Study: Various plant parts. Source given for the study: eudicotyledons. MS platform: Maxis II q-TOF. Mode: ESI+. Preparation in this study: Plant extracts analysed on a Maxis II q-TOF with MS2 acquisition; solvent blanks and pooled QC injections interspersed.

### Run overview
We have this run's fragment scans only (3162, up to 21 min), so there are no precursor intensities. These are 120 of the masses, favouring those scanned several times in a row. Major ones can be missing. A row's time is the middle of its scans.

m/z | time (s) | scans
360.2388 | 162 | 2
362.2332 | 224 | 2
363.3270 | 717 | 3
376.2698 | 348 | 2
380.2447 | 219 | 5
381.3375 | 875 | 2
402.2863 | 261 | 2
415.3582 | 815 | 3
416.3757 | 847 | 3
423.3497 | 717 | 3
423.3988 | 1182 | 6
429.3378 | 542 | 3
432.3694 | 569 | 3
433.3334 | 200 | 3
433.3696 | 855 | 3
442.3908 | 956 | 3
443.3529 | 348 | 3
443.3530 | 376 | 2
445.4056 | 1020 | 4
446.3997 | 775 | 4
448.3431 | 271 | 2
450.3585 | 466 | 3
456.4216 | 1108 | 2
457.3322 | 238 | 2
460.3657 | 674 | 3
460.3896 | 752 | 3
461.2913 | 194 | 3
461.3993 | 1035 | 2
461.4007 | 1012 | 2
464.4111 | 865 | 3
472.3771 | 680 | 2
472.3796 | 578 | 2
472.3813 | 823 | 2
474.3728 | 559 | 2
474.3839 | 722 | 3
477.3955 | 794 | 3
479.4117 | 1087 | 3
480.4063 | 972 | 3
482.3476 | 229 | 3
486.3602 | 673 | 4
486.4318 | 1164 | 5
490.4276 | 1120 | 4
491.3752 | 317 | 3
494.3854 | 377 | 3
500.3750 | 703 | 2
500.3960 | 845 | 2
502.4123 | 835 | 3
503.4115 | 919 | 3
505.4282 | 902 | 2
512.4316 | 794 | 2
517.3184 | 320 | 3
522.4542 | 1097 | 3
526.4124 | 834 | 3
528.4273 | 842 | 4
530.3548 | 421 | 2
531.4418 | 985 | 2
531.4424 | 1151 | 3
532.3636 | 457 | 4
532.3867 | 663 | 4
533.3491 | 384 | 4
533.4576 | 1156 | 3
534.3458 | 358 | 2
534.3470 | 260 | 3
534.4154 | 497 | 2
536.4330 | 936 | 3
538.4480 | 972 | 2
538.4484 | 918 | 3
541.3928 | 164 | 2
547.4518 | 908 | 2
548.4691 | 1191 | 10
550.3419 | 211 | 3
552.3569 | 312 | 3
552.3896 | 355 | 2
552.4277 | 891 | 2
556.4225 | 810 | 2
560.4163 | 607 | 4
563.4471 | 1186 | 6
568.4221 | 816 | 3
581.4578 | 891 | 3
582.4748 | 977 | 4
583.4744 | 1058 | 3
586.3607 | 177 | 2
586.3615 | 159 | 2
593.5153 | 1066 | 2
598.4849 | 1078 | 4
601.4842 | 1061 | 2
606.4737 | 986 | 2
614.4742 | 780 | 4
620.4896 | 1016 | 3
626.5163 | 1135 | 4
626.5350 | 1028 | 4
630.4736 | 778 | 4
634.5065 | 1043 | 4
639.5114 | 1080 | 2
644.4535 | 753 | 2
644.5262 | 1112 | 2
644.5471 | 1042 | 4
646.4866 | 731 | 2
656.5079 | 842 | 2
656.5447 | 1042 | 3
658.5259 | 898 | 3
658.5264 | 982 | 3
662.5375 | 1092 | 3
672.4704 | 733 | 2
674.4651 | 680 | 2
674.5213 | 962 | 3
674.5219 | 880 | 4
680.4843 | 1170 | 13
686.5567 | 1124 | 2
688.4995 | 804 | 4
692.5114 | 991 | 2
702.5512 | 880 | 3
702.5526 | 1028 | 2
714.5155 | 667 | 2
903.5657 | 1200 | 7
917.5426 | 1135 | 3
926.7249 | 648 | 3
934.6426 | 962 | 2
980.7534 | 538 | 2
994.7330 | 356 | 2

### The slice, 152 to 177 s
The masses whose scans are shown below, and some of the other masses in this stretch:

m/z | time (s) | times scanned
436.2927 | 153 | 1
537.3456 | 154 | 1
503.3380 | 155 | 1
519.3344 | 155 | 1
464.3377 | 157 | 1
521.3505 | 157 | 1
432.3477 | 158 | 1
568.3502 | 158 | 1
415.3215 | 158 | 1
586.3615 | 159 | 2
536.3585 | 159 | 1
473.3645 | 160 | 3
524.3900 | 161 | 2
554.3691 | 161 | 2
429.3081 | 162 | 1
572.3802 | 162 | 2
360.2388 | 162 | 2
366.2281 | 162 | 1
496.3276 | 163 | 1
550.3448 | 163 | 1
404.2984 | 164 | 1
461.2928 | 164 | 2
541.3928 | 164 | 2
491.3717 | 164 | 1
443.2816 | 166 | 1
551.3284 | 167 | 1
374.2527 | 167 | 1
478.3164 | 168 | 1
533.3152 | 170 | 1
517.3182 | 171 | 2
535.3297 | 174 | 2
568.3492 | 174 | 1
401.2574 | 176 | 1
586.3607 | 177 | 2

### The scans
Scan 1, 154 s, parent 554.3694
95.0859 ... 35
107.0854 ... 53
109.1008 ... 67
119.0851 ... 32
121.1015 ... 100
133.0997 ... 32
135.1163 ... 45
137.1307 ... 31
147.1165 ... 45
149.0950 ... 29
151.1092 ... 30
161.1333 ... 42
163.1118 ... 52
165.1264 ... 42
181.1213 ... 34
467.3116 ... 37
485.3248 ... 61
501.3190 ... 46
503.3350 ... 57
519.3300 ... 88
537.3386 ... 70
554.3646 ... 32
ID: C30H52NO8+; most likely C30H48O8 as [M+NH4]+. No structure assigned. Estimated probability 0.94.
Annotated peaks:
- 554.3646 = C30H52NO8+ precursor
- 163.1118 = C11H15O+
- 119.0851 = C9H11+
- 109.1008 = C8H13+
- 107.0854 = C8H11+
- 95.0859 = C7H11+

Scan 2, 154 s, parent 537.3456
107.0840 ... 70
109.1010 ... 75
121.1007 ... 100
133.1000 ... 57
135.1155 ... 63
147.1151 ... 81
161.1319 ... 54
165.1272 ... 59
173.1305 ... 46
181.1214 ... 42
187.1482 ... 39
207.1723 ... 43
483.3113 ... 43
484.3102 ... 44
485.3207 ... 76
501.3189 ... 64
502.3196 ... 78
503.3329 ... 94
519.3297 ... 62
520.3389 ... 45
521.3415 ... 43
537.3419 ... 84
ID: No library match. No confident formula. Low-mass fragments fit 109.1010 C8H13+.

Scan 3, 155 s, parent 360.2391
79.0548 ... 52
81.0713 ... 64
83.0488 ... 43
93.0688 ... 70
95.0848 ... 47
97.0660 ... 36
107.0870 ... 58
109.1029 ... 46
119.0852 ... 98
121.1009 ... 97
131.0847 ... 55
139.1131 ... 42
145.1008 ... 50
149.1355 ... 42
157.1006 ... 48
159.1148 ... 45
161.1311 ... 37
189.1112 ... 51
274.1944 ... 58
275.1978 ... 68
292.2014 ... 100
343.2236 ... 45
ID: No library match. No confident formula. Low-mass fragments fit 139.1131 C9H15O+, 107.0870 C8H11+, 97.0660 C6H9O+, 79.0548 C6H7+.

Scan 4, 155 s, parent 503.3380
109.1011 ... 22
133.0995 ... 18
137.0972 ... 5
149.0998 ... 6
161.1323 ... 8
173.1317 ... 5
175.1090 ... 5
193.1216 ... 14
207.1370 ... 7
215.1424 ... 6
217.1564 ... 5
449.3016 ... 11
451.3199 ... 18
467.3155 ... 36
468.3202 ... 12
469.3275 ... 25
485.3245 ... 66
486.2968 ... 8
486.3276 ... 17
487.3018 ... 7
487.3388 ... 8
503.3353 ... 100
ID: Ion formula probably C30H47O6+. A better scan would help confirm this.

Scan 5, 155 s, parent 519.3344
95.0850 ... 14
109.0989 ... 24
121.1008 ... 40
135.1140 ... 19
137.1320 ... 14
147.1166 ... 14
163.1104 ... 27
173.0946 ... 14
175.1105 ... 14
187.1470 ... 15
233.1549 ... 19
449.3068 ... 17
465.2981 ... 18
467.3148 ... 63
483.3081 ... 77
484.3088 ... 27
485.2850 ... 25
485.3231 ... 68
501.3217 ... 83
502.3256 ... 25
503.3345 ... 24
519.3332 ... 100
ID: Ion formula probably C30H47O7+. This ion alone may not settle the call.

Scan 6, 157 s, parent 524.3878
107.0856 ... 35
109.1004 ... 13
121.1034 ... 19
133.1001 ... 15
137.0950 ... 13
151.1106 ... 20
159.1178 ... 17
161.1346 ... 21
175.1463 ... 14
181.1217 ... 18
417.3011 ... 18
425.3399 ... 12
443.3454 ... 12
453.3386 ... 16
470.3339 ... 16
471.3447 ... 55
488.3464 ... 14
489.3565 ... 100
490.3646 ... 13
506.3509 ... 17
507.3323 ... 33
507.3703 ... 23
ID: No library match. No confident formula. Low-mass fragments fit 107.0856 C8H11+.

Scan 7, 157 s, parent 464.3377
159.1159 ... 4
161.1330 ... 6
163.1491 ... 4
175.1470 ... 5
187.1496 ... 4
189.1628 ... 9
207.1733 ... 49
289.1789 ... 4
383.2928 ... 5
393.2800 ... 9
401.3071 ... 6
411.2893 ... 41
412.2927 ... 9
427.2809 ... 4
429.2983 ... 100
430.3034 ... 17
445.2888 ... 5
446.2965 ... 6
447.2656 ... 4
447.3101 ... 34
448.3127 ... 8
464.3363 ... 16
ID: Ion formula probably C27H46NO5+. This ion alone may not settle the call.

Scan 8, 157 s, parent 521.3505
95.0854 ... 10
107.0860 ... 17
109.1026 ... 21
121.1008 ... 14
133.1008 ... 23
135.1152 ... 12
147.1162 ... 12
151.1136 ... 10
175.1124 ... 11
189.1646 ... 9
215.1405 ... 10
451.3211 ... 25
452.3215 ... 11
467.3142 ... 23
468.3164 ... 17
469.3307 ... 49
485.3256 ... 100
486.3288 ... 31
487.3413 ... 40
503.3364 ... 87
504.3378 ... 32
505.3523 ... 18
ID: Ion formula probably C30H49O7+.

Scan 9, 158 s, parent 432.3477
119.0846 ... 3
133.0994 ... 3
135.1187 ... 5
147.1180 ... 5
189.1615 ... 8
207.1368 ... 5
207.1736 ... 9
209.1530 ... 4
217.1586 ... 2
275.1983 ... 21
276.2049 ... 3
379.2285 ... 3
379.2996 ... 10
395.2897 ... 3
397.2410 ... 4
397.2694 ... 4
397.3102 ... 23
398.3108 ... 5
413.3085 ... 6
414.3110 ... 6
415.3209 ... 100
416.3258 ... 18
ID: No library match. Ranked ion formulas (unconfirmed): C27H46NO3+ 0.79. Under C27H46NO3+: peaks explained: 415.3209 C27H43O3+, 397.3102 C27H41O2+, 379.2996 C27H39O+, 209.1530 C13H21O2+. Mass differences fit NH3 to 415.3209, H2O + NH3 to 397.3102.

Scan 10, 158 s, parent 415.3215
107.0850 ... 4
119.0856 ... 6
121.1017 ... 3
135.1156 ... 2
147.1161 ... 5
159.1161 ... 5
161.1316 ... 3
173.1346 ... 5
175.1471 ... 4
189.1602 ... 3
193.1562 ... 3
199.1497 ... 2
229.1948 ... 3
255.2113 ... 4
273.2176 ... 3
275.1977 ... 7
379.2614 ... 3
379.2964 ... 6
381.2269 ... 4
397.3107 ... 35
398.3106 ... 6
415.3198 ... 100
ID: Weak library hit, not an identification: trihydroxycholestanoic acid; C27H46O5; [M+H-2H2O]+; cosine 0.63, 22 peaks. No confident formula. Mass differences fit H2O to 397.3107. Low-mass fragments fit 119.0856 C9H11+.

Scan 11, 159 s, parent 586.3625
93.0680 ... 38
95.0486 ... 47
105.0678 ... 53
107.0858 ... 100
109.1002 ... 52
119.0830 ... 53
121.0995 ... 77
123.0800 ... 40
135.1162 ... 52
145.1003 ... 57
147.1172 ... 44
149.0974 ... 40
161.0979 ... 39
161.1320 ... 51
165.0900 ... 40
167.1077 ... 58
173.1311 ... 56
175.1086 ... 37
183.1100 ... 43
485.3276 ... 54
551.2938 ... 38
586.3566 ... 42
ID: Composition C30H52NO10+; not identified further. A better scan would help confirm this.

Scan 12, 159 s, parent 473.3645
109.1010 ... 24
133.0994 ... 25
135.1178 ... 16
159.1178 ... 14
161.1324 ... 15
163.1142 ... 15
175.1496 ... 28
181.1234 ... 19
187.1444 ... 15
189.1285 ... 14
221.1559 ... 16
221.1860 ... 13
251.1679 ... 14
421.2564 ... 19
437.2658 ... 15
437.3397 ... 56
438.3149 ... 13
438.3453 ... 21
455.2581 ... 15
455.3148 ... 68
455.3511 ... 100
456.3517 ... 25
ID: Composition C30H49O4+; not identified further.

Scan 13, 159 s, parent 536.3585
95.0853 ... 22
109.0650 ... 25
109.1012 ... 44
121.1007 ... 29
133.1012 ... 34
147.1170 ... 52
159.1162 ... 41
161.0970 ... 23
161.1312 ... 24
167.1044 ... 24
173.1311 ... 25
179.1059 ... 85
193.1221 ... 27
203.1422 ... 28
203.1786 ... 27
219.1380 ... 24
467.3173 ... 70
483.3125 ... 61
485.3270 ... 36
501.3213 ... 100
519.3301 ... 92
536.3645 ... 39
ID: Ion formula probably C30H50NO7+. Estimated probability 0.56.
Annotated peaks:
- 536.3645 = C30H50NO7+ precursor
- 519.3301 = C30H47O7+ (NH3 lost)
- 501.3213 = C30H45O6+ (H2O + NH3 lost)
- 483.3125 = C30H43O5+ (2 H2O + NH3 lost)
- 219.1380 = C14H19O2+
- 193.1221 = C12H17O2+
- 161.0970 = C11H13O+
- 109.1012 = C8H13+
- 109.0650 = C7H9O+
- 95.0853 = C7H11+

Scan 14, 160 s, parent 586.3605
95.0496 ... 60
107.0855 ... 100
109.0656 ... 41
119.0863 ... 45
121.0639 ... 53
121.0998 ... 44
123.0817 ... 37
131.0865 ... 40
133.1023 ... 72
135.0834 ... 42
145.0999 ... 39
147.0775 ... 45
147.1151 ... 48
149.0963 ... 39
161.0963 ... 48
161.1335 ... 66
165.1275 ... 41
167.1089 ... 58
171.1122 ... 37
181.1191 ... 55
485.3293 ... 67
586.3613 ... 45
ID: Composition C30H52NO10+; not identified further. A better scan would help confirm this.

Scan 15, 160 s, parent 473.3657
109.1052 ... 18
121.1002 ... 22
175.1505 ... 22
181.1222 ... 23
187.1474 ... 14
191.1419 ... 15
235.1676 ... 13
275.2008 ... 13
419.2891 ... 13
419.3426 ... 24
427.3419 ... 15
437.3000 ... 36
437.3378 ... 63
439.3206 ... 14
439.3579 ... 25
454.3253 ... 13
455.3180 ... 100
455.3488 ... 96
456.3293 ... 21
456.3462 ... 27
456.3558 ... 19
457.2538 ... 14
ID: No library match. No confident formula.

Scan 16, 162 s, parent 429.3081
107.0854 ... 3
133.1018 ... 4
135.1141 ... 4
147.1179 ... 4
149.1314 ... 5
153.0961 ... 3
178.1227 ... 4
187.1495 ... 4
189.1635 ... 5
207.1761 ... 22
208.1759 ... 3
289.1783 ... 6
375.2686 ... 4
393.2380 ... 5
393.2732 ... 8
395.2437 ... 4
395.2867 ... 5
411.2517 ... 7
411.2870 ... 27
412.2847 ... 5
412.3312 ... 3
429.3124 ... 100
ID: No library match. No confident formula. Low-mass fragments fit 107.0854 C8H11+.

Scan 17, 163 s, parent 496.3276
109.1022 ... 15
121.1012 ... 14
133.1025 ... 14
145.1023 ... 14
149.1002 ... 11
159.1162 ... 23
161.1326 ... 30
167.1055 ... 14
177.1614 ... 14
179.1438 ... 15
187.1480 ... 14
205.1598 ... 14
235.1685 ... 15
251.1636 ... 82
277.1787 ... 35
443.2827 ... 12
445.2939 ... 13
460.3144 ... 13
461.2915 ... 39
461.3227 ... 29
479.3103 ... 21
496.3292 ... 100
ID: Ion formula probably C27H46NO7+. Estimated probability 0.57.
Annotated peaks:
- 496.3292 = C27H46NO7+ precursor
- 461.2915 = C27H41O6+ (H2O + NH3 lost)
- 443.2827 = C27H39O5+ (2 H2O + NH3 lost)
- 251.1636 = C15H23O3+
- 205.1598 = C14H21O+
- 187.1480 = C14H19+
- 179.1438 = C12H19O+
- 145.1023 = C11H13+
- 109.1022 = C8H13+

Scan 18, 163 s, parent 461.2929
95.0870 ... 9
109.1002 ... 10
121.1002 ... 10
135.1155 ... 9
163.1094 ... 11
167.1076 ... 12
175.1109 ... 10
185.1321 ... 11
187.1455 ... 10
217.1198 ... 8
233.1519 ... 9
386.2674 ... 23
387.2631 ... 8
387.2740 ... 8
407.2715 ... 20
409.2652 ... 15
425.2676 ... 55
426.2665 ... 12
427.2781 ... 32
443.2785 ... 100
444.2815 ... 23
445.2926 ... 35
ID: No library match. No confident formula. Low-mass fragments fit 95.0870 C7H11+.

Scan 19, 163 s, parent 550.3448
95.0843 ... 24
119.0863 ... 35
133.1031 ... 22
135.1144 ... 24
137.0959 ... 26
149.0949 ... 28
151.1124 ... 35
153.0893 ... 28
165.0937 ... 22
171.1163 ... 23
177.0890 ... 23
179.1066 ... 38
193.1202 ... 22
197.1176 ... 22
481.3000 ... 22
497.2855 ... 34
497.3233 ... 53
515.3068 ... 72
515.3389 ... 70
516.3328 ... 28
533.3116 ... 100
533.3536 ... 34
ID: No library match. No confident formula. Mass differences fit H2O + NH3 to 515.3068. Low-mass fragments fit 119.0863 C9H11+.

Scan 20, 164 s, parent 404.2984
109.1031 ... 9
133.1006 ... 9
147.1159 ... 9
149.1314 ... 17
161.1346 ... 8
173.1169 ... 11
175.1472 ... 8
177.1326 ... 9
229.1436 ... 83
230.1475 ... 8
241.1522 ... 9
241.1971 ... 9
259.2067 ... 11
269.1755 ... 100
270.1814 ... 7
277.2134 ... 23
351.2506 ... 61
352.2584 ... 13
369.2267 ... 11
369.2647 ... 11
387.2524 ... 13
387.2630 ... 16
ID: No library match. No confident formula.

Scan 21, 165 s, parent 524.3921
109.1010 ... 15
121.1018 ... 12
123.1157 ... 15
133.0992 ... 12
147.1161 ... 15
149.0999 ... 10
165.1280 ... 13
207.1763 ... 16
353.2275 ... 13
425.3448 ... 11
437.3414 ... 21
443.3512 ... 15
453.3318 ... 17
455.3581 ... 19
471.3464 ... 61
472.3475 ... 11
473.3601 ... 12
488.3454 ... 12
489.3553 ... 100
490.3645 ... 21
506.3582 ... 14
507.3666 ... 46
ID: C30H54NO6+; most likely C30H50O6 as [M+NH4]+. No structure assigned.

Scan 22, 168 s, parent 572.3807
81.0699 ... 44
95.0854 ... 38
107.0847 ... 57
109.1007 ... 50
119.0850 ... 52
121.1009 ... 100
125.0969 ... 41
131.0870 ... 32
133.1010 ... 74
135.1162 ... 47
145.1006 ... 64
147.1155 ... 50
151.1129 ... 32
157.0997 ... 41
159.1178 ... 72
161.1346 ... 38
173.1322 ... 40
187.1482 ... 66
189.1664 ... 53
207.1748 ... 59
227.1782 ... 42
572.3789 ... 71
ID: Level 3: related to the [M+NH4]+ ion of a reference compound, C=C1C(OC2OC(CO)C(O)C(O)C2O)CC2C(C)(C)C(O)CCC2(C)C1CCC(C)=CCO, with +C4H6O (+70.0419 Da). So [M+NH4]+ of C30H50O9. The scaffold is a hypothesis.
Annotated peaks:
- 572.3789 = C30H54NO9+ precursor
- 187.1482 = C14H19+
- 173.1322 = C13H17+
- 151.1129 = C10H15O+
- 131.0870 = C10H11+
- 125.0969 = C8H13O+
- 119.0850 = C9H11+
- 109.1007 = C8H13+
- 95.0854 = C7H11+
- 81.0699 = C6H9+

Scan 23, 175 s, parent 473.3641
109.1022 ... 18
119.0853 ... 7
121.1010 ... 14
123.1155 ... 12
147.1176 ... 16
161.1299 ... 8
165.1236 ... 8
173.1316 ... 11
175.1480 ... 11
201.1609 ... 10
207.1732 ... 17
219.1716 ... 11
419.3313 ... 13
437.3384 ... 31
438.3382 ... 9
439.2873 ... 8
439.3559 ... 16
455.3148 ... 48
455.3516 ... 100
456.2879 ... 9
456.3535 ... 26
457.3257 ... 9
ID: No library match. No confident formula. Mass differences fit 3 H2O to 419.3313. Low-mass fragments fit 165.1236 C6H17N2O3+, 119.0853 C9H11+, 109.1022 C8H13+.

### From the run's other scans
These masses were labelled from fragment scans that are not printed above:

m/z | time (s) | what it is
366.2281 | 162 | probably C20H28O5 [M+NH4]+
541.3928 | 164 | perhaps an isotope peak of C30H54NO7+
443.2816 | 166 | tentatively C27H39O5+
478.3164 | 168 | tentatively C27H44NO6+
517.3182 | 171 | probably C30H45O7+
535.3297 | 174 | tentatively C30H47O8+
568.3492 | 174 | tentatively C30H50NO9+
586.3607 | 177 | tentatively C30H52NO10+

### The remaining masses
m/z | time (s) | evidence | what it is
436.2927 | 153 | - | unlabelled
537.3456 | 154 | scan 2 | unlabelled
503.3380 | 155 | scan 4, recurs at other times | tentatively C30H47O6+ (perhaps background, or a peak's tail)
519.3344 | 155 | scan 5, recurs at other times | tentatively C30H47O7+ (perhaps background, or a peak's tail)
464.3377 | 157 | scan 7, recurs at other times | tentatively C27H46NO5+ (perhaps background, or a peak's tail)
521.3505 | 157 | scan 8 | tentatively C30H49O7+
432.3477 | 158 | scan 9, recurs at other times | unlabelled (perhaps background, or a peak's tail)
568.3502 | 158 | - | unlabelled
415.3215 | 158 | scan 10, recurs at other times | unlabelled (perhaps background, or a peak's tail)
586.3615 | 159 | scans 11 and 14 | probably C30H52NO10+
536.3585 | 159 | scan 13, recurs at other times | tentatively C30H50NO7+ (perhaps background, or a peak's tail)
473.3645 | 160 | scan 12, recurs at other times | probably C30H49O4+ (perhaps background, or a peak's tail)
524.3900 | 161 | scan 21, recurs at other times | probably C30H50O6 [M+NH4]+ (perhaps background, or a peak's tail)
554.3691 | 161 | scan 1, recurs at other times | probably C30H48O8 [M+NH4]+ (perhaps background, or a peak's tail)
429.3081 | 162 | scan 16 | unlabelled
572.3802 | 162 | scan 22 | probably C30H50O9 [M+NH4]+
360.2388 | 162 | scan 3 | unlabelled
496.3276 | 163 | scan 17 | tentatively C27H46NO7+
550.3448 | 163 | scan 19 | unlabelled
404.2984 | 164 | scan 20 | unlabelled
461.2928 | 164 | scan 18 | unlabelled
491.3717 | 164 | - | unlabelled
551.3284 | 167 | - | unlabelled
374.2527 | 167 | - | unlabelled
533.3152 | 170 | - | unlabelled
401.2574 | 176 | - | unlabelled